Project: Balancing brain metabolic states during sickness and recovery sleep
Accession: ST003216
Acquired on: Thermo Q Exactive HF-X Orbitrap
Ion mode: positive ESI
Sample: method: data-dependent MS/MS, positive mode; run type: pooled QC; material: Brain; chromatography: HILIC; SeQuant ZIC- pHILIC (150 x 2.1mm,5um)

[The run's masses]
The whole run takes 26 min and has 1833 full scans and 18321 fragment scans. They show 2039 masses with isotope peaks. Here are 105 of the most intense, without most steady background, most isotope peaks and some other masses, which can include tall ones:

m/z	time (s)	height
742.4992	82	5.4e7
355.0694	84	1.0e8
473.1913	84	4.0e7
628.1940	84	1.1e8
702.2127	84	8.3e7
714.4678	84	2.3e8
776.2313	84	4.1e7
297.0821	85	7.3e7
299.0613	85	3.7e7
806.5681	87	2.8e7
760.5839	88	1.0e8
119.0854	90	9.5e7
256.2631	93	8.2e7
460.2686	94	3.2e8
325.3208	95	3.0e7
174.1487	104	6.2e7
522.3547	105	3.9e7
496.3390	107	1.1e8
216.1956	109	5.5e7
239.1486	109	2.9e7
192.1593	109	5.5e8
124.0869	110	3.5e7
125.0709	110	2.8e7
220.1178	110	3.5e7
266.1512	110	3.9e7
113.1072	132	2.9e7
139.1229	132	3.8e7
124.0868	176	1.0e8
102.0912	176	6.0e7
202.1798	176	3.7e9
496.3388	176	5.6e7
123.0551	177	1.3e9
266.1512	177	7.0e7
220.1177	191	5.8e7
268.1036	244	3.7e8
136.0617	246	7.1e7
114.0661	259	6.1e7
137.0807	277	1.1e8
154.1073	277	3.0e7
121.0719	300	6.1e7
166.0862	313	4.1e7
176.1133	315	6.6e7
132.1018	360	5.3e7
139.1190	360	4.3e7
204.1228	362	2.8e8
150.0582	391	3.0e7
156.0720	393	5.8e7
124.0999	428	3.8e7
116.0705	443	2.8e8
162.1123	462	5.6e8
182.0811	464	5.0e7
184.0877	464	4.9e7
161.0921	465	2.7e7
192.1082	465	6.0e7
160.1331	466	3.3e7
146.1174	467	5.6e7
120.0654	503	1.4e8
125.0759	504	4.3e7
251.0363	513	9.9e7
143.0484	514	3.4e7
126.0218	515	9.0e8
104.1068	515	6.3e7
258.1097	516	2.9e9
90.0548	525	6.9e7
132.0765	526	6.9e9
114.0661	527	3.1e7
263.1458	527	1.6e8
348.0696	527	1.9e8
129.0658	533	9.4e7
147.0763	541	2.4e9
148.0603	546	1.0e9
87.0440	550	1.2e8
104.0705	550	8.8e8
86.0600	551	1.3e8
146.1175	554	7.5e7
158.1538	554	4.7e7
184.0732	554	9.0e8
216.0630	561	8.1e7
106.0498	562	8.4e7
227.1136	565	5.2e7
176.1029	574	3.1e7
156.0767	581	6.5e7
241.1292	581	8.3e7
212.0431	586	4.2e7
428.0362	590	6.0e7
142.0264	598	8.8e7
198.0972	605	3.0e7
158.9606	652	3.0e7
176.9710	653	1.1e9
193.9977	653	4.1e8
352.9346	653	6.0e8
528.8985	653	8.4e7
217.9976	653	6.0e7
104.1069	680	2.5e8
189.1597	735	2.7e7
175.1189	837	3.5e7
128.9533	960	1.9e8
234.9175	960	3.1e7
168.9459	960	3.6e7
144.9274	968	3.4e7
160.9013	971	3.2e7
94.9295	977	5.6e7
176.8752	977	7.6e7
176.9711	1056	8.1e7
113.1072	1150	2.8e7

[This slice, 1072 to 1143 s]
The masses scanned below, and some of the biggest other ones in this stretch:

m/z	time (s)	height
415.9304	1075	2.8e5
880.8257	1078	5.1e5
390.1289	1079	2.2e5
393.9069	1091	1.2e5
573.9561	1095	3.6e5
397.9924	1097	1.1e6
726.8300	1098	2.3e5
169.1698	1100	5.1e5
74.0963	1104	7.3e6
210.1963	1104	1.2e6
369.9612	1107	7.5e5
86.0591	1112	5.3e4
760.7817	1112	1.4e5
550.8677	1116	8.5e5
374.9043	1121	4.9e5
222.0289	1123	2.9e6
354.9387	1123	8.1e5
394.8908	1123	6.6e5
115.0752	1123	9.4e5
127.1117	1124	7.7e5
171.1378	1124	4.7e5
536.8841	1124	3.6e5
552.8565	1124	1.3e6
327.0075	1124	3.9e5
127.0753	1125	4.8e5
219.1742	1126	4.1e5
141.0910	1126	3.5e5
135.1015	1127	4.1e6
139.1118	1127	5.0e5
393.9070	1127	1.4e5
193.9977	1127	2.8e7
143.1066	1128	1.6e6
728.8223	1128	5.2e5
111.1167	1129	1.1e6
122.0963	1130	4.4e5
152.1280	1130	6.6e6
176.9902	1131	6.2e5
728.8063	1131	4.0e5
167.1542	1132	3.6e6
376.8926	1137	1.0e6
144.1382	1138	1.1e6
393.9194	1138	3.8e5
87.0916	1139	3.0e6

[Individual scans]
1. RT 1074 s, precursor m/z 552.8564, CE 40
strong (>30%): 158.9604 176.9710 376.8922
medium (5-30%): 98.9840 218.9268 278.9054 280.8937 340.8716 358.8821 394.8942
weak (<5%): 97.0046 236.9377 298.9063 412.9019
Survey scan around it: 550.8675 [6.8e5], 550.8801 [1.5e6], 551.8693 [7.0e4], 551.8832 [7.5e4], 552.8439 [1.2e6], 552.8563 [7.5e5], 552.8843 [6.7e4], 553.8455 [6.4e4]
Reads as inorganic or metal-containing ion. The spectrum may be mixed.

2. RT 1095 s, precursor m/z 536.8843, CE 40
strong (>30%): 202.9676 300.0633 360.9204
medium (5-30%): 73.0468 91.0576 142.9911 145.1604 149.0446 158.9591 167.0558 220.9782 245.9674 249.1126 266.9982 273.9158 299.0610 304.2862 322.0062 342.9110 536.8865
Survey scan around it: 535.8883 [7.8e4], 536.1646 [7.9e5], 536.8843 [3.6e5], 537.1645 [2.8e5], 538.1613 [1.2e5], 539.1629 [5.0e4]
By mass alone: 167.0558 C6H7N4O2+, 149.0446 C5H9O5+.

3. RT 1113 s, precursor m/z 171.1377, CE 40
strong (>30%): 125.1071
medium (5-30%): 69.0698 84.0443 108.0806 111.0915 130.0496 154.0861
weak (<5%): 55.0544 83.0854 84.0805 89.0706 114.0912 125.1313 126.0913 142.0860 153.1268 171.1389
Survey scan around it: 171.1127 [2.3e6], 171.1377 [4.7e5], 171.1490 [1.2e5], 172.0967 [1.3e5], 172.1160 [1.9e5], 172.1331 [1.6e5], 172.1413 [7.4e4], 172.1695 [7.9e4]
Tentative composition C10H19O2+. The spectrum may be mixed.

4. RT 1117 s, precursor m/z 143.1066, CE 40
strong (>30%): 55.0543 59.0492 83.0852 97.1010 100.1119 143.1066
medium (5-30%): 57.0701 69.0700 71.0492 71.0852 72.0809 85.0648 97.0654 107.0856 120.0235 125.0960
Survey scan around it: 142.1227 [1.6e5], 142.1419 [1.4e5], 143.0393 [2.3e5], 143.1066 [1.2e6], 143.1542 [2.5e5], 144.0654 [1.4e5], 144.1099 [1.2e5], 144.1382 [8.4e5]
C8H15O2+; most likely C8H14O2 as [M+H]+. No structure assigned.
Assigned peaks:
- 55.0543 C4H7+ (loss of C4H8O2)
- 57.0701 C4H9+ (loss of C4H6O2)
- 59.0492 C3H7O+ (loss of C5H8O)
- 69.0700 C5H9+ (loss of C3H6O2)
- 71.0492 C4H7O+ (loss of C4H8O)
- 71.0852 C5H11+ (loss of C3H4O2)
- 83.0852 C6H11+ (loss of C2H4O2)
- 85.0648 C5H9O+ (loss of C3H6O)
- 97.0654 C6H9O+ (loss of C2H6O)
- 97.1010 C7H13+ (loss of CH2O2)
- 107.0856 C8H11+ (loss of 2 H2O)
- 125.0960 C8H13O+ (loss of H2O)
- 143.1066 C8H15O2+ (precursor)

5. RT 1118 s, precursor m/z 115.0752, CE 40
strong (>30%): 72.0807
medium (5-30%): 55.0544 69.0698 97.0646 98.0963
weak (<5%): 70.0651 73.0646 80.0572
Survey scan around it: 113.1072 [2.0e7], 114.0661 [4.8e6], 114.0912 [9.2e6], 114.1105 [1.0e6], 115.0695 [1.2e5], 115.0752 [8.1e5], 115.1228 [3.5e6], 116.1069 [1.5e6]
C6H11O2+; most likely C6H10O2 as [M+H]+. No structure assigned. Much of the strong signal is not assigned to this ion. The spectrum may be mixed.

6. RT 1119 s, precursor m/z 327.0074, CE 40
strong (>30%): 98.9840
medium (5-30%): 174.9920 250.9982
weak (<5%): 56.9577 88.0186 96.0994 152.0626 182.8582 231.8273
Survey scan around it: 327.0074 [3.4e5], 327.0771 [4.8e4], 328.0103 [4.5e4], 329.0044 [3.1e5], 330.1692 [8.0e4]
Tentative composition C9H19Cl3O4P+. Likely class: Organic phosphoric acids and derivatives.

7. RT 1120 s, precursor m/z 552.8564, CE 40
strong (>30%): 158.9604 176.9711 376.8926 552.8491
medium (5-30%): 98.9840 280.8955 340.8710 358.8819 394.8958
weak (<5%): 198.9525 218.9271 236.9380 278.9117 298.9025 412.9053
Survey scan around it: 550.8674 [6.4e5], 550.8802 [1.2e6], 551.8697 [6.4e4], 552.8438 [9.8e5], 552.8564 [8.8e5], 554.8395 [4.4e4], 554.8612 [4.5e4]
Reads as inorganic or metal-containing ion. The spectrum may be mixed.

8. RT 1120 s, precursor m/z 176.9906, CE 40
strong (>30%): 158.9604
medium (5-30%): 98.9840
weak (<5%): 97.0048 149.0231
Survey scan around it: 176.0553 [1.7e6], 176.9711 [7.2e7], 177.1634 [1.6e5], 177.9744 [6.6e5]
Reads as inorganic or metal-containing ion. The spectrum may be mixed.

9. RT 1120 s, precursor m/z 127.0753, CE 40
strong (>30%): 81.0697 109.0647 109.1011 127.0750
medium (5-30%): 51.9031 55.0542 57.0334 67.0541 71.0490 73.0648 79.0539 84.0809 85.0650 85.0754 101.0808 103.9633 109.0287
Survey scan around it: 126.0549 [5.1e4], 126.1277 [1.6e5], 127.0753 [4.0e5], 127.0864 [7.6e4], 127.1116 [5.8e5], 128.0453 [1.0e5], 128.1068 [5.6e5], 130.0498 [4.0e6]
C7H11O2+; most likely C7H10O2 as [M+H]+. No structure assigned.
Assigned peaks:
- 55.0542 C4H7+ (loss of C3H4O2)
- 57.0334 C3H5O+ (loss of C4H6O)
- 67.0541 C5H7+ (loss of C2H4O2)
- 71.0490 C4H7O+ (loss of C3H4O)
- 73.0648 C4H9O+ (loss of C3H2O)
- 79.0539 C6H7+ (loss of CH4O2)
- 81.0697 C6H9+ (loss of CH2O2)
- 85.0650 C5H9O+ (loss of C2H2O)
- 109.0647 C7H9O+ (loss of H2O)
- 127.0750 C7H11O2+ (precursor)

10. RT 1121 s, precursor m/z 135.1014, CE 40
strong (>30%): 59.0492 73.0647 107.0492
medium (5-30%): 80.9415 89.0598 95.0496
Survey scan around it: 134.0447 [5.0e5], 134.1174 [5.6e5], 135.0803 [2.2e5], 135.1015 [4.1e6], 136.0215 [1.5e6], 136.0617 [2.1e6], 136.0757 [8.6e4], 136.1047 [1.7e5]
[M+H]+ of C6H14O3; a weak lead is Diglyme, COCCOCCOC or something close to it. Likely class: Organooxygen compounds.
Assigned peaks:
- 59.0492 C3H7O+ (loss of C3H8O2)
- 73.0647 C4H9O+ (loss of C2H6O2)
- 89.0598 C4H9O2+ (loss of C2H6O)
Candidates for C6H14O3 [M+H]+, with the chance of each:
- Diglyme, COCCOCCOC 40%
- not listed 60%

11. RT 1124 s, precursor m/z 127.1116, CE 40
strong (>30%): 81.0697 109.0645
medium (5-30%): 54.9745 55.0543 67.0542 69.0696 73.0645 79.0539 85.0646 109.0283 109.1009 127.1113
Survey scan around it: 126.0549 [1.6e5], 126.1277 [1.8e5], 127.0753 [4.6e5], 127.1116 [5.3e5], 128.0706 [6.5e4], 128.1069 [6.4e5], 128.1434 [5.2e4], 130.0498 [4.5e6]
C8H15O+; most likely C8H14O as [M+H]+. No structure assigned.
Assigned peaks:
- 55.0543 C4H7+ (loss of C4H8O)
- 67.0542 C5H7+ (loss of C3H8O)
- 69.0696 C5H9+ (loss of C3H6O)
- 73.0645 C4H9O+ (loss of C4H6)
- 79.0539 C6H7+
- 81.0697 C6H9+ (loss of C2H6O)
- 85.0646 C5H9O+ (loss of C3H6)
- 109.1009 C8H13+ (loss of H2O)
- 127.1113 C8H15O+ (precursor)

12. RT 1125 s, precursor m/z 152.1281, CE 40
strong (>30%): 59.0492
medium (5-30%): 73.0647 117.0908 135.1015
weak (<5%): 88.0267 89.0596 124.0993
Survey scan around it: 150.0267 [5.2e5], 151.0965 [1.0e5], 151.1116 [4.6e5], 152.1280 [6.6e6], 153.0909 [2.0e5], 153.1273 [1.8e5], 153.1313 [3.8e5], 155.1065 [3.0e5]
C6H18NO3+; most likely C6H14O3 as [M+NH4]+. No structure assigned. Likely class: Organooxygen compounds.
Assigned peaks:
- 59.0492 C3H7O+
- 73.0647 C4H9O+
- 117.0908 C6H13O2+ (loss of H2O + NH3)
- 135.1015 C6H15O3+ (loss of NH3)

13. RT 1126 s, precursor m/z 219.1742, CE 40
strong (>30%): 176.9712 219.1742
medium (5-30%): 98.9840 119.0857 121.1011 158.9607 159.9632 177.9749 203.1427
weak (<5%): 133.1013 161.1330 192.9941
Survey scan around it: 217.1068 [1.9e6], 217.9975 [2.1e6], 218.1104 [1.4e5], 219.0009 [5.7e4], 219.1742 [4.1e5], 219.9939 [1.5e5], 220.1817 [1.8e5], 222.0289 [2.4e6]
Tentative composition C15H23O+.

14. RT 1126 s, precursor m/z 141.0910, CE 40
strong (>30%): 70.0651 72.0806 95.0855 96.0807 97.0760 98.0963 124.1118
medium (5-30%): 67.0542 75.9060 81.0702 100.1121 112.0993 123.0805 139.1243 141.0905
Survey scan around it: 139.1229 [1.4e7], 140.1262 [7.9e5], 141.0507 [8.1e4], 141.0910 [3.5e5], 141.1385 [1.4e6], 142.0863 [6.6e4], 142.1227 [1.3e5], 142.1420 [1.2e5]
Losses from the precursor: CH2O2 to 95.0855. By mass alone: 123.0805 C8H11O+, 97.0760 C5H9N2+, 96.0807 C6H10N+, 95.0855 C7H11+, 81.0702 C6H9+, 72.0806 C4H10N+, 70.0651 C4H8N+, 67.0542 C5H7+. Commonly read as 70.0651 (proline immonium), though other structures fit. The spectrum may be mixed.

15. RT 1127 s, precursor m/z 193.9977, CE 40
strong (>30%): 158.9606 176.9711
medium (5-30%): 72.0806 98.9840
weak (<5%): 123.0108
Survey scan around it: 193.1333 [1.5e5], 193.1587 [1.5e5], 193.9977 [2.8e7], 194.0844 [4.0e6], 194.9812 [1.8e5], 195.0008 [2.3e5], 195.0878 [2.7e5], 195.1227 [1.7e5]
Likely Medronic acid, O=P(O)(O)CP(=O)(O)O (CH6O6P2, [M+NH4]+). Likely class: Organic phosphonic acids and derivatives.
Assigned peaks:
- 158.9606 CH5O5P2+ (loss of H2O + NH3)
- 176.9711 CH7O6P2+ (loss of NH3)
Candidates for CH6O6P2 [M+NH4]+, with the chance of each:
- Medronic acid, O=P(O)(O)CP(=O)(O)O 80%
- not listed 20%

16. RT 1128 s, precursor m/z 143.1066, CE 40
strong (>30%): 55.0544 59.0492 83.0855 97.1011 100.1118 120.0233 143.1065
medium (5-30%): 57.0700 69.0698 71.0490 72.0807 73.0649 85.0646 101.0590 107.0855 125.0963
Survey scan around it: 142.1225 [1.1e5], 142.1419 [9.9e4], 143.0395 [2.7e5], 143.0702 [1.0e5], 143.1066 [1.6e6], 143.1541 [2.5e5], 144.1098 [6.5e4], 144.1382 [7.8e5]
C8H15O2+; most likely C8H14O2 as [M+H]+. No structure assigned.
Assigned peaks:
- 55.0544 C4H7+ (loss of C4H8O2)
- 57.0700 C4H9+ (loss of C4H6O2)
- 59.0492 C3H7O+ (loss of C5H8O)
- 69.0698 C5H9+ (loss of C3H6O2)
- 71.0490 C4H7O+ (loss of C4H8O)
- 73.0649 C4H9O+ (loss of C4H6O)
- 83.0855 C6H11+ (loss of C2H4O2)
- 85.0646 C5H9O+ (loss of C3H6O)
- 97.1011 C7H13+ (loss of CH2O2)
- 101.0590 C5H9O2+ (loss of C3H6)
- 107.0855 C8H11+ (loss of 2 H2O)
- 125.0963 C8H13O+ (loss of H2O)
- 143.1065 C8H15O2+ (precursor)

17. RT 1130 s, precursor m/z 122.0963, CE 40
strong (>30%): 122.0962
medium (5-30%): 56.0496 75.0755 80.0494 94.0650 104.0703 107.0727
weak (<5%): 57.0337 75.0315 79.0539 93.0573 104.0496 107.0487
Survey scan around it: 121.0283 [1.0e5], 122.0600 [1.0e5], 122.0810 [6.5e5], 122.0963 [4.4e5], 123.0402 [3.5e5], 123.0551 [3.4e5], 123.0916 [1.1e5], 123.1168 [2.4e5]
C8H12N+; most likely C8H11N as [M+H]+. No structure assigned. The spectrum may be mixed.
Assigned peaks:
- 56.0496 C3H6N+ (loss of C5H6)
- 79.0539 C6H7+ (loss of C2H5N)
- 80.0494 C5H6N+ (loss of C3H6)
- 93.0573 C6H7N+•
- 94.0650 C6H8N+ (loss of C2H4)
- 107.0727 C7H9N+•
- 122.0962 C8H12N+ (precursor)
Candidates for C8H11N [M+H]+, with the chance of each:
- 5-Ethyl-2-methylpyridine, CCc1ccc(C)nc1 4%
- 4-Propylpyridine, CCCc1ccncc1 4%
- Propylpyridine, CCCc1ccccn1 4%
- N-ethylaniline, CCNc1ccccc1 4%
- 3-Propylpyridine, CCCc1cccnc1 4%
- not listed 80%

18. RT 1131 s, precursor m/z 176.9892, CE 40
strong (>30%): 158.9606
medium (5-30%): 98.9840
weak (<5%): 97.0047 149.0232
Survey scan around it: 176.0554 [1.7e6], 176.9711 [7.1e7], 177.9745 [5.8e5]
Reads as inorganic or metal-containing ion. The spectrum may be mixed.

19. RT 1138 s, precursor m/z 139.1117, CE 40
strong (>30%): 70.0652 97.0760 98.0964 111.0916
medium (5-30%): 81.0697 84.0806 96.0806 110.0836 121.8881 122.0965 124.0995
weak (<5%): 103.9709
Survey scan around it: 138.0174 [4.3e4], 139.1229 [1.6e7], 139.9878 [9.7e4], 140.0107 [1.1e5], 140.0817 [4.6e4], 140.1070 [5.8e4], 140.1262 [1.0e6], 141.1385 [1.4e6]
By mass alone: 111.0916 C6H11N2+, 98.0964 C6H12N+, 97.0760 C5H9N2+, 96.0806 C6H10N+, 84.0806 C5H10N+, 81.0697 C6H9+, 70.0652 C4H8N+. Commonly read as 70.0652 (proline immonium), though other structures fit. The spectrum may be mixed.

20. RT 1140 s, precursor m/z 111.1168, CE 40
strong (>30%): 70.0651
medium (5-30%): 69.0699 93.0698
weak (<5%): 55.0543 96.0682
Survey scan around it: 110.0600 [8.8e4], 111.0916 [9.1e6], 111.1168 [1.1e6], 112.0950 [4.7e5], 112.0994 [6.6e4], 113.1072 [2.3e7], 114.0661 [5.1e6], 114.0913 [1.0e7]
By mass alone: 69.0699 C5H9+. The spectrum may be mixed.

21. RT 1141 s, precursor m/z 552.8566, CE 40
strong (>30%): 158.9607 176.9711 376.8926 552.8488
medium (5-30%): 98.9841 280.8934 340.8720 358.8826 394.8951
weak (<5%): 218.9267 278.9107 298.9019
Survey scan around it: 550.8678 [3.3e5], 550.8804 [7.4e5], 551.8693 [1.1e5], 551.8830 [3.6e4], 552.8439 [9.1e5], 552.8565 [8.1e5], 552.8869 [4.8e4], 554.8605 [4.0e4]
Reads as inorganic or metal-containing ion. The spectrum may be mixed.

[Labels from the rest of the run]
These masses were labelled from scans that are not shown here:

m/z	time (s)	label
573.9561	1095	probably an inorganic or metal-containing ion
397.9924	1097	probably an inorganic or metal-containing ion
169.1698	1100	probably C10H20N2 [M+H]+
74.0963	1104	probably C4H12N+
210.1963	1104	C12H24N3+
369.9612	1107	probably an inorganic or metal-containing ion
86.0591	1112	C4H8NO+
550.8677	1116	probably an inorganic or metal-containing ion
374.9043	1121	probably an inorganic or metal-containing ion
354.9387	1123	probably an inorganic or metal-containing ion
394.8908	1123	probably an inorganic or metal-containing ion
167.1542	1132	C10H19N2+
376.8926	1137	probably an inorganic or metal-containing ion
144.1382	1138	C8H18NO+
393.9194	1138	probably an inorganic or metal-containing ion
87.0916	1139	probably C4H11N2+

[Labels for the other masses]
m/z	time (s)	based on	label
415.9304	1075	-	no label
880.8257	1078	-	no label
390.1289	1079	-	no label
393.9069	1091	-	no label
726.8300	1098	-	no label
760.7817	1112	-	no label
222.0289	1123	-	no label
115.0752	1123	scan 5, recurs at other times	probably C6H10O2 [M+H]+ (the spectrum may be mixed) (perhaps background, or a peak's tail)
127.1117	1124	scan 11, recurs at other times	probably C8H14O [M+H]+ (perhaps background, or a peak's tail)
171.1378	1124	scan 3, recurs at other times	tentatively C10H19O2+ (the spectrum may be mixed) (perhaps background, or a peak's tail)
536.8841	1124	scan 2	no label
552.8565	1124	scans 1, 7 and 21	probably an inorganic or metal-containing ion
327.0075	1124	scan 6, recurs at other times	tentatively C9H19Cl3O4P+ (perhaps background, or a peak's tail)
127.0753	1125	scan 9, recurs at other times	probably C7H10O2 [M+H]+ (perhaps background, or a peak's tail)
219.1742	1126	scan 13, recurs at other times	tentatively C15H23O+ (perhaps background, or a peak's tail)
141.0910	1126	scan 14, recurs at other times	no label (perhaps background, or a peak's tail)
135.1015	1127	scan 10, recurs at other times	tentatively Diglyme or an isomer, C6H14O3 [M+H]+, usually a lab contaminant (perhaps background, or a peak's tail)
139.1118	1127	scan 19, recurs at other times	no label (perhaps background, or a peak's tail)
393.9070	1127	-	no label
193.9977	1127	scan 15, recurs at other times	likely Medronic acid, CH6O6P2 [M+NH4]+ (perhaps background, or a peak's tail)
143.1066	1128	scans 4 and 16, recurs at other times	probably C8H14O2 [M+H]+ (perhaps background, or a peak's tail)
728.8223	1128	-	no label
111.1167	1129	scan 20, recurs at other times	no label (perhaps background, or a peak's tail)
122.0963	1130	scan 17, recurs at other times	probably C8H11N [M+H]+ (the spectrum may be mixed) (perhaps background, or a peak's tail)
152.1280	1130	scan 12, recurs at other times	probably C6H14O3 [M+NH4]+ (perhaps background, or a peak's tail)
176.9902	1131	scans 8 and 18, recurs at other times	probably an inorganic or metal-containing ion (perhaps background, or a peak's tail)
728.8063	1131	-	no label